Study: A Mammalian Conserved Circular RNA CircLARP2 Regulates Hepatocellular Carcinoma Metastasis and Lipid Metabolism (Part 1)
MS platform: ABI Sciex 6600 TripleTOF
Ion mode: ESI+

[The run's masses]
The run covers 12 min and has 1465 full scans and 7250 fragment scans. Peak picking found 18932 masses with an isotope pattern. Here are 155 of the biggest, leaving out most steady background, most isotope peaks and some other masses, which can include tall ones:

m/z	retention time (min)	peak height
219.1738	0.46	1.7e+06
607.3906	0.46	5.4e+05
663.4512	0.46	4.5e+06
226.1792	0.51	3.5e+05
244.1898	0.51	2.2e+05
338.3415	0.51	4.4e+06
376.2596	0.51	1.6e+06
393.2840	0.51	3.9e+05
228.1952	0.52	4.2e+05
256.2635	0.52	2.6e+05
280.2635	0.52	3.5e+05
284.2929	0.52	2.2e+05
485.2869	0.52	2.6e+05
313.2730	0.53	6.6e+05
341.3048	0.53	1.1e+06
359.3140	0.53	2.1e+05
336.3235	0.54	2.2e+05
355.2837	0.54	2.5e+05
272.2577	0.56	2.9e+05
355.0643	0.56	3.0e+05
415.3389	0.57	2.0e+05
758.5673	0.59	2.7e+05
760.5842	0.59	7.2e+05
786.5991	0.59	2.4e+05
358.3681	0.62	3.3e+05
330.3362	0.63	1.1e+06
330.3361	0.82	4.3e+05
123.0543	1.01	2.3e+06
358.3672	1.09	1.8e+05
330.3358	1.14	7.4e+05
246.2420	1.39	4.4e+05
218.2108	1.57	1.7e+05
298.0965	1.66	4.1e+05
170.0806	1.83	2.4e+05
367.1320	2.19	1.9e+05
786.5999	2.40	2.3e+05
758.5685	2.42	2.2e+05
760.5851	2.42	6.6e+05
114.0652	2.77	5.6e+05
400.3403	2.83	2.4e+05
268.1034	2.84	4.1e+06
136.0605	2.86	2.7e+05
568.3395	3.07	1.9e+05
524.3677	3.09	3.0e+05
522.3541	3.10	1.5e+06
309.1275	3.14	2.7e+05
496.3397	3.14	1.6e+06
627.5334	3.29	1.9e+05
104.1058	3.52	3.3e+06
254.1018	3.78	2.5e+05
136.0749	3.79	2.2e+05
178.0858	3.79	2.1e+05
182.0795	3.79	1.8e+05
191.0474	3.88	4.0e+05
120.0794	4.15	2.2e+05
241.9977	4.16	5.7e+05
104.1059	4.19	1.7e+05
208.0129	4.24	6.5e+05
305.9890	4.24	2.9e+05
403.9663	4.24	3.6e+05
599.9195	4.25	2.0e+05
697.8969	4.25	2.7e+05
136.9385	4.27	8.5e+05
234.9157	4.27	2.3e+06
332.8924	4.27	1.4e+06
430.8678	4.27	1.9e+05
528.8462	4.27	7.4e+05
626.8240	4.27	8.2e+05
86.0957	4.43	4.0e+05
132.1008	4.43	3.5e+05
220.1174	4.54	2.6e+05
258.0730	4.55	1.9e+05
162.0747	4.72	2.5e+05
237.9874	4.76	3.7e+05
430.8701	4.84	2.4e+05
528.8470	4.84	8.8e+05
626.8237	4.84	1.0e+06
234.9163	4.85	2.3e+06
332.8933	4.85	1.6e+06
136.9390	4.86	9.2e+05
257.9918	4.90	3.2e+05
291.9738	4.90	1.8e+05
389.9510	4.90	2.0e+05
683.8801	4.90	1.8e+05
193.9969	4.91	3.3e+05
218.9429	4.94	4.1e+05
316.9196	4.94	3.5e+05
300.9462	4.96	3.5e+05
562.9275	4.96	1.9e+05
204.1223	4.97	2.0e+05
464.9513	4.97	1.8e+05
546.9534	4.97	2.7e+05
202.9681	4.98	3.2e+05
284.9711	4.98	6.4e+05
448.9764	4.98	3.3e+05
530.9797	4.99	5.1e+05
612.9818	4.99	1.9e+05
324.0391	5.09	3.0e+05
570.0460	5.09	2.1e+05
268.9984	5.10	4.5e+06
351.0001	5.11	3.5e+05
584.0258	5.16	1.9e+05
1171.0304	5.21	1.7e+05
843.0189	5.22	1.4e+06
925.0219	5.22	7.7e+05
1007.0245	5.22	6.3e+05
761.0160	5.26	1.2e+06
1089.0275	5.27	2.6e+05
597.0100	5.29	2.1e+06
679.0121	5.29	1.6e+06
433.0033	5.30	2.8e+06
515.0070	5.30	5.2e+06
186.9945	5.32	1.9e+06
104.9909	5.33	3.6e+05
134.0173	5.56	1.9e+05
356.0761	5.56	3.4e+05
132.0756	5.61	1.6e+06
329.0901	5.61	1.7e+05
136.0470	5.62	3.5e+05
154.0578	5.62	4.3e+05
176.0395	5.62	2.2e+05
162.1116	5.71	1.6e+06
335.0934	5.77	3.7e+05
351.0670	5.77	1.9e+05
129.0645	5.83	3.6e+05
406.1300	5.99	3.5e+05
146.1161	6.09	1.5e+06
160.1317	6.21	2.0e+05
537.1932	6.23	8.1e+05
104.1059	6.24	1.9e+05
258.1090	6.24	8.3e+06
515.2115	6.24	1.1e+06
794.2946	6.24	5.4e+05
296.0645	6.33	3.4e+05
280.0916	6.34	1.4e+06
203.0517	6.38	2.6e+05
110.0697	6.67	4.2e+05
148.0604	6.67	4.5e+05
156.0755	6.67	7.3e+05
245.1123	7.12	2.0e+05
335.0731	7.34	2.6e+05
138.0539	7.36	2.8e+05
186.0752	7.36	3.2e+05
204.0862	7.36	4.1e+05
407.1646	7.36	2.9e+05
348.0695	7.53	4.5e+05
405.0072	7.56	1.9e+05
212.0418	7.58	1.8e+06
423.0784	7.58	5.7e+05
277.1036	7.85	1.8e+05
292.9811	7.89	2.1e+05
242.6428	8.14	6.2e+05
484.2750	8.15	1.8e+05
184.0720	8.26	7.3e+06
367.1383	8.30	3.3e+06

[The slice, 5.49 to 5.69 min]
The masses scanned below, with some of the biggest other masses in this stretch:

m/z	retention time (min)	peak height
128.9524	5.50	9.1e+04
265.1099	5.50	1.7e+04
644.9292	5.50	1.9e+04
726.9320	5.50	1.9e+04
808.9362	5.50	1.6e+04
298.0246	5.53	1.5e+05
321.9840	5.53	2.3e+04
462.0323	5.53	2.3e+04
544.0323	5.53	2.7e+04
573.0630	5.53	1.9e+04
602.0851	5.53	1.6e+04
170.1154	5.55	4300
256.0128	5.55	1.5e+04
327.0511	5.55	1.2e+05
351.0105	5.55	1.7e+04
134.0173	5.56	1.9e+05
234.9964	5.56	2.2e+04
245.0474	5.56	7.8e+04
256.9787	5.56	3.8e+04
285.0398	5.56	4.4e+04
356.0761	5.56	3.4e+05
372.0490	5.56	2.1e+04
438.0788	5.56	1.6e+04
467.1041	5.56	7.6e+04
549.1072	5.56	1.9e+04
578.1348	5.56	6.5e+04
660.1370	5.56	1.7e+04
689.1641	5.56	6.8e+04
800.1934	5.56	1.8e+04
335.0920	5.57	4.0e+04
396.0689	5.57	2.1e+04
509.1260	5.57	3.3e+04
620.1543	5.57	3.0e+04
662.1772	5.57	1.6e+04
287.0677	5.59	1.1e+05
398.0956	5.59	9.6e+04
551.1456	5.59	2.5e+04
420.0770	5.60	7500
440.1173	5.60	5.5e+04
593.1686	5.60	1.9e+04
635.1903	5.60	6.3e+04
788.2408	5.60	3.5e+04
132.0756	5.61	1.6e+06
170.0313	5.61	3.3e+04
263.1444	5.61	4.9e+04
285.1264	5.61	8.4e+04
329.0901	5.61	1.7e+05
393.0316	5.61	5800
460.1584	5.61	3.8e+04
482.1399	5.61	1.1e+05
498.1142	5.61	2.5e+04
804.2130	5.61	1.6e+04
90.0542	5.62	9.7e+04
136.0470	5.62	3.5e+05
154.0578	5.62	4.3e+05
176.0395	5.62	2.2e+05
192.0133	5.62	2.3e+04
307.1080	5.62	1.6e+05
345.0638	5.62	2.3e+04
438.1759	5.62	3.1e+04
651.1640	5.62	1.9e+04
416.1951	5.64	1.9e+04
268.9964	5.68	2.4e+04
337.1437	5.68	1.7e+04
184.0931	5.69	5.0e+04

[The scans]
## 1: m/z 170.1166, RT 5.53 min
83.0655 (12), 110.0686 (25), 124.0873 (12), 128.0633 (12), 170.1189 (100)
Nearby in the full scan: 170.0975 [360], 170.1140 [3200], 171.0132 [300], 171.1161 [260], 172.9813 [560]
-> Ion formula probably C9H16NO2+.

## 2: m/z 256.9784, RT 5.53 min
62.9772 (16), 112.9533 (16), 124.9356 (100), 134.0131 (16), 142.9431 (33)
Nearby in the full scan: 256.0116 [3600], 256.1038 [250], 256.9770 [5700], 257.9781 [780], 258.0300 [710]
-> Reads as inorganic or metal-containing ion.

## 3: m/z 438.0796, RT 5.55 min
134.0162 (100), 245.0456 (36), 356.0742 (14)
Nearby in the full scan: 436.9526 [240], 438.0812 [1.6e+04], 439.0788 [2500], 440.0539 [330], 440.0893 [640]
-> Tentative formulas, best first: C15H21NO12P+, score 0.41.

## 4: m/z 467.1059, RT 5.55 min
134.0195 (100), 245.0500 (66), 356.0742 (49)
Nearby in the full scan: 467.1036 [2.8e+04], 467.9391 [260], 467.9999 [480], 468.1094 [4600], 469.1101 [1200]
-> Tentative formulas, best first: C16H24N2O12P+, score 0.11.

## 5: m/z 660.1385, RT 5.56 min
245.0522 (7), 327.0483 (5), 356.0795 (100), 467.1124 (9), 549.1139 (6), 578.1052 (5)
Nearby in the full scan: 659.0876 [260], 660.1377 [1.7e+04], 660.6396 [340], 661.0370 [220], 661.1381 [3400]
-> Tentative formulas, best first: C19H35NO22P+, score 0.14.

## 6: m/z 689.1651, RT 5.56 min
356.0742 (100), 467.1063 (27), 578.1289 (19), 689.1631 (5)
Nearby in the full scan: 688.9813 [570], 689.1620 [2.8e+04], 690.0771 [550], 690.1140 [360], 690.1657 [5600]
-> Tentative formulas, best first: C32H33O17+, score 0.21.

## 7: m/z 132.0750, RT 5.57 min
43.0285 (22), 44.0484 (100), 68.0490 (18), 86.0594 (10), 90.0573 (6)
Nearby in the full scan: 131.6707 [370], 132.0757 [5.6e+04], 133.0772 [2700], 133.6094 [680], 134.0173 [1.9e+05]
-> Ion C4H10N3O2+, likely [M+H]+ of C4H9N3O2; structure open. Class: Carboxylic acids and derivatives.
Ranked candidates for C4H9N3O2 [M+H]+:
  0.27 Creatine, CN(CC(=O)O)C(=N)N
  0.73 something else
Annotated peaks:
  44.0484 C2H6N+ (C2H4N2O2 lost)

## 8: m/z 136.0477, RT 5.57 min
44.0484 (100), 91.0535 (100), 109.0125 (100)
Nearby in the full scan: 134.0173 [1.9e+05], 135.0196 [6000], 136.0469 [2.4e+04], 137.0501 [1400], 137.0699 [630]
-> The ion is C4H7N3NaO+. Another ion of the same compound would help confirm this. Some main peaks are unassigned, so the spectrum may be mixed.

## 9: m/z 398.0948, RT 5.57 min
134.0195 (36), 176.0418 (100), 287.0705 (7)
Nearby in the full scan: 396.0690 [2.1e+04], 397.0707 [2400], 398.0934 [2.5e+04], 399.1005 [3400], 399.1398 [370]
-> Tentative formulas, best first: C12H21N3O10P+, score 0.62. The first would be C12H20N3O10P as [M+H]+.

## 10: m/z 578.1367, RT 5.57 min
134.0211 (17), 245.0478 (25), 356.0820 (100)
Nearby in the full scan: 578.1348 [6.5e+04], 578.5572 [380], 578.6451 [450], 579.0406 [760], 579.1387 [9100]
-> Tentative formulas, best first: C20H29NNaO17+, score 0.15; C22H28NO17+, score 0.13.

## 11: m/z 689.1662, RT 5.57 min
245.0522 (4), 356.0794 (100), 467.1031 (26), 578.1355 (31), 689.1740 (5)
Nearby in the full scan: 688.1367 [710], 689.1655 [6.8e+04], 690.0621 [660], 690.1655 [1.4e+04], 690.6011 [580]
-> Tentative formulas, best first: C25H38O20P+, score 0.37.

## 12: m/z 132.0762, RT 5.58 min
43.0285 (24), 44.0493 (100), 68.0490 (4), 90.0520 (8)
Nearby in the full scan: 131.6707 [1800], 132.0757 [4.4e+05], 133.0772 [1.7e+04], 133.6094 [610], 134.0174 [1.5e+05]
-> The ion is C4H10N3O2+. Class: Carboxylic acids and derivatives.
Annotated peaks:
  44.0493 C2H6N+ (C2H4N2O2 lost)

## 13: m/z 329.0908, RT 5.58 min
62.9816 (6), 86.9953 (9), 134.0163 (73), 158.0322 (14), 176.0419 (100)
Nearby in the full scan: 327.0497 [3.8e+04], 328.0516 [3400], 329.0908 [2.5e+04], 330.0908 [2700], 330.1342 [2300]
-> No confident match or formula.

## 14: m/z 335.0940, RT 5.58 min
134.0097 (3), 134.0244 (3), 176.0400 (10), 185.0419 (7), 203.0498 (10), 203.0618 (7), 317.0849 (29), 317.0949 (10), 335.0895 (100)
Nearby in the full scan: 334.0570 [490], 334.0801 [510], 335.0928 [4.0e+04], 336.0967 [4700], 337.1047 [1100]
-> Neutral losses: H2O to 317.0849.

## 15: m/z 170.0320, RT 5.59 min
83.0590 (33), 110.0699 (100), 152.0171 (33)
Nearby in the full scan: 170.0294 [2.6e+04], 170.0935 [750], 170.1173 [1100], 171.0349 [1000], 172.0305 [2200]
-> Appears at about the same time as scan 7, and the two masses fit one molecule, C4H9N3O2, as [M+H]+ there and [M+K]+ here. So this ion is probably C4H9KN3O2+.

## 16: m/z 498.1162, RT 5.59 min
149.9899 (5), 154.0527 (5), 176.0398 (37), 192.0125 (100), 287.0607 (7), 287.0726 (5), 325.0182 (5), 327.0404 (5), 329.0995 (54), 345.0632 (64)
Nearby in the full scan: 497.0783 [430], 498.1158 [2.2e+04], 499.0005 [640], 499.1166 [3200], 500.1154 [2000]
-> Not annotated.

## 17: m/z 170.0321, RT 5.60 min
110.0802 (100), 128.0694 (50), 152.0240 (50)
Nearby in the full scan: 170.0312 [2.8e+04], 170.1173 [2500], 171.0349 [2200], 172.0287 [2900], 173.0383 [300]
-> Appears at about the same time as scan 7, and the two masses fit one molecule, C4H9N3O2, as [M+H]+ there and [M+K]+ here. So this ion is probably C4H9KN3O2+.

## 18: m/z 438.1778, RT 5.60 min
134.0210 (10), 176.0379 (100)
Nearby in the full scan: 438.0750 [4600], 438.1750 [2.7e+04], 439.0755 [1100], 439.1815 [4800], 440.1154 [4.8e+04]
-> Tentative formulas, best first: C20H29N3O6P+, score 0.18.

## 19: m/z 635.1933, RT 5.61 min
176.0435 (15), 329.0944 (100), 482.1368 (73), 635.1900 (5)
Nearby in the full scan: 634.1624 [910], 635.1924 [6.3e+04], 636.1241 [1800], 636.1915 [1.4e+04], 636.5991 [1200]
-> Tentative formulas, best first: C28H36NaO15+, score 0.13.

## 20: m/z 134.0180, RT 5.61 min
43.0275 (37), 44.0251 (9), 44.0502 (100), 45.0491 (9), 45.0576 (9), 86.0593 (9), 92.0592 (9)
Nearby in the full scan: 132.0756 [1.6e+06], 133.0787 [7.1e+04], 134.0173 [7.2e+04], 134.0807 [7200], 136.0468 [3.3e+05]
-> Unknown.

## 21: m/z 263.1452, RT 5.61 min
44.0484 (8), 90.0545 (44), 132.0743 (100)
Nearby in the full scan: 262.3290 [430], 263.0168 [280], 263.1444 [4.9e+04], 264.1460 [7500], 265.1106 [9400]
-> Comes out with scan 7, and together they fit one molecule, C4H9N3O2, as [M+H]+ there and [2M+H]+ here. The ion is then C8H19N6O4+.
Annotated peaks:
  90.0545 C3H8NO2+
  44.0484 C2H6N+

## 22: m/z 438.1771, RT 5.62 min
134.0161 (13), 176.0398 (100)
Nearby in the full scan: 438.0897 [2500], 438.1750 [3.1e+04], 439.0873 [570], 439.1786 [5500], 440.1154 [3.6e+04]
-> Tentative formulas, best first: C20H29N3O6P+, score 0.15.

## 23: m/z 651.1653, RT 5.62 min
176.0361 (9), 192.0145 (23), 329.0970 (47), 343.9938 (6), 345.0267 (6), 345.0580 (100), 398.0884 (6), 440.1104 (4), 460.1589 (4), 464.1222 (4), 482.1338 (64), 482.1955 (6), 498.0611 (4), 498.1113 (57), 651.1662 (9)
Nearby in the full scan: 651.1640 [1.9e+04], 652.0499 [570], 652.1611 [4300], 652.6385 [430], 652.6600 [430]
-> Tentative formulas, best first: C28H31N2O16+, score 0.16.

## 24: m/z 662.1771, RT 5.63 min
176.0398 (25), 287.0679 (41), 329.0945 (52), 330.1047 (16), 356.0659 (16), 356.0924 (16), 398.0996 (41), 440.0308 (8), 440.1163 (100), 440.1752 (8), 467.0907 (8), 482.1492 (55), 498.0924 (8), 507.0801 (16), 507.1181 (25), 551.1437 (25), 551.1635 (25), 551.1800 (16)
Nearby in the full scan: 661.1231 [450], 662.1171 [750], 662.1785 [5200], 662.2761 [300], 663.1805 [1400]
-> Tentative formulas, best first: C34H33NO11P+, score 0.29.

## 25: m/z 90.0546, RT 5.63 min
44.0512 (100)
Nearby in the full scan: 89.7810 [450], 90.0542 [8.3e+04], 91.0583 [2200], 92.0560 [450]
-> The ion is C3H8NO2+. May be an in-source fragment.

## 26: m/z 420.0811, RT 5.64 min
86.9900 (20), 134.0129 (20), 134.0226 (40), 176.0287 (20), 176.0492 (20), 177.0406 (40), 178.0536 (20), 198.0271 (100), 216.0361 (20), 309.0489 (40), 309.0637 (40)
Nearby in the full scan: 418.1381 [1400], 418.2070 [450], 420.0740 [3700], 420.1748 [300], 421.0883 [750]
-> Tentative formulas, best first: C18H18ClF3NO5+, score 0.50; C19H13F3N3O5+, score 0.48.

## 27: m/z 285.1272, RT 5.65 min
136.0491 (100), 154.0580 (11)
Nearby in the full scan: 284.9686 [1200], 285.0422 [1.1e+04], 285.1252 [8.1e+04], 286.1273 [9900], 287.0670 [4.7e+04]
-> Ion formula probably C8H18N6NaO4+.
Ranked candidates for C4H9N3O2 [2M+Na]+:
  0.23 3-Guanidinopropionic acid, NC(N)=NCCC(=O)O
  0.77 something else

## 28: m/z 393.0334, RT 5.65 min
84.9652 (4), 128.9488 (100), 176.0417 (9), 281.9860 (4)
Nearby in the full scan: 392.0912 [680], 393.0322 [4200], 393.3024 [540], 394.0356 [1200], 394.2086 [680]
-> Reads as inorganic or metal-containing ion.

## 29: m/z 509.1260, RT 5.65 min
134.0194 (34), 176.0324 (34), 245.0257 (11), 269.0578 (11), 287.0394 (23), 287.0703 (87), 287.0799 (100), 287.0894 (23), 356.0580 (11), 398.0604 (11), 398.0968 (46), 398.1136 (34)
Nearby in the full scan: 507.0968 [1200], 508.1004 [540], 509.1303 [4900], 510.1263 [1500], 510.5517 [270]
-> Tentative formulas, best first: C27H25O8S+, score 0.18.

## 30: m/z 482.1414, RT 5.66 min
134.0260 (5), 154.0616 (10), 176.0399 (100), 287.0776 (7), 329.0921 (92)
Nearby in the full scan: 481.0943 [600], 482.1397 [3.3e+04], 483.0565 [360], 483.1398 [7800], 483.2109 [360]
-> Not annotated.

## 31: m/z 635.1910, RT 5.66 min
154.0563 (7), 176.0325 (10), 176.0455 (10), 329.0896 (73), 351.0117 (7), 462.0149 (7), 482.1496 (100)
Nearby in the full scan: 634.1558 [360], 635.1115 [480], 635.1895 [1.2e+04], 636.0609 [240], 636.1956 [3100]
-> Unknown.

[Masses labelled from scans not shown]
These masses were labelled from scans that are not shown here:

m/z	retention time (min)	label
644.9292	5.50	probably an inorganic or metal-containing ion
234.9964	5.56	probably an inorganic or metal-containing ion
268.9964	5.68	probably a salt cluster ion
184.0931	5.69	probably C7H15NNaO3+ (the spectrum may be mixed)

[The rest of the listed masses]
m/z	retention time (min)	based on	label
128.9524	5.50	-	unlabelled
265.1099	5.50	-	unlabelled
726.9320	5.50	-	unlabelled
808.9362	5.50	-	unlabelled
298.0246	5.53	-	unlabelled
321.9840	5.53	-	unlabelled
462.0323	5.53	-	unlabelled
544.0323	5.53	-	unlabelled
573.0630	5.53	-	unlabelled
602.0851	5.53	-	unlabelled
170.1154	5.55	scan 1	tentatively C9H16NO2+
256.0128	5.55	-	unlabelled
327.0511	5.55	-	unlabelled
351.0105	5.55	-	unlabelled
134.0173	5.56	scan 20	unlabelled
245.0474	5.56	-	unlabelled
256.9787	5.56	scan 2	probably an inorganic or metal-containing ion
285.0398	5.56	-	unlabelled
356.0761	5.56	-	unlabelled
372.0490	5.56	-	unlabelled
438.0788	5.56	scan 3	unlabelled
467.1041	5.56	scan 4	unlabelled
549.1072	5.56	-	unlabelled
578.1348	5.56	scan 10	unlabelled
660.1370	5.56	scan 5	unlabelled
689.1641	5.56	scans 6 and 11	unlabelled
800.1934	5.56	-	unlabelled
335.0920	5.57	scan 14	unlabelled
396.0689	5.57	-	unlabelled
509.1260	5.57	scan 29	unlabelled
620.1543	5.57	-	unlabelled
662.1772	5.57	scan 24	unlabelled
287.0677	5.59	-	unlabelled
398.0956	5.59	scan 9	unlabelled
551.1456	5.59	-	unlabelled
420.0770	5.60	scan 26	unlabelled
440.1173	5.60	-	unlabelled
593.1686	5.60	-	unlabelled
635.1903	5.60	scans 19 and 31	unlabelled
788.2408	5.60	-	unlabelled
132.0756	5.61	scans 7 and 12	probably C4H9N3O2 [M+H]+
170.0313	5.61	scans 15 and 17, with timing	probably [M+K]+ of the molecule that gives 132.0756 (C4H9N3O2)
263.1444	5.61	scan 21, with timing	probably [2M+H]+ of the molecule that gives 132.0756 (C4H9N3O2)
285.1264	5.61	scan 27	tentatively C8H18N6NaO4+, which with 307.1080 fits [M+Na]+ of C8H18N6O4
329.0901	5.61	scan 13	unlabelled
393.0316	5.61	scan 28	probably an inorganic or metal-containing ion
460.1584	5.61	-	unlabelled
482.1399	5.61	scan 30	unlabelled
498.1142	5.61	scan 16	unlabelled
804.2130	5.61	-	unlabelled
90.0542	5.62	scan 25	probably C3H8NO2+
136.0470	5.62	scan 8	probably C4H7N3NaO+ (the spectrum may be mixed)
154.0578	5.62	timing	probably [M+Na]+ of the molecule that gives 132.0756 (C4H9N3O2)
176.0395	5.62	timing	probably [M+2Na-H]+ of the molecule that gives 132.0756 (C4H9N3O2)
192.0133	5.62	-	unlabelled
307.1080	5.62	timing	probably [M+2Na-H]+ of the molecule that gives 285.1264 (tentatively C8H18N6O4)
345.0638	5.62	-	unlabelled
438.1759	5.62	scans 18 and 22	unlabelled
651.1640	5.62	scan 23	unlabelled
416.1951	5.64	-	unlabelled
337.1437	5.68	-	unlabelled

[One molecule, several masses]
- At 5.61 min, 5 masses probably come from one molecule, C4H9N3O2: 132.0756 [M+H]+, 154.0578 [M+Na]+, 170.0313 [M+K]+, 176.0395 [M+2Na-H]+ and 263.1444 [2M+H]+.
- At 5.61 min, 2 masses probably come from one molecule, C8H18N6O4: 285.1264 [M+Na]+ and 307.1080 [M+2Na-H]+.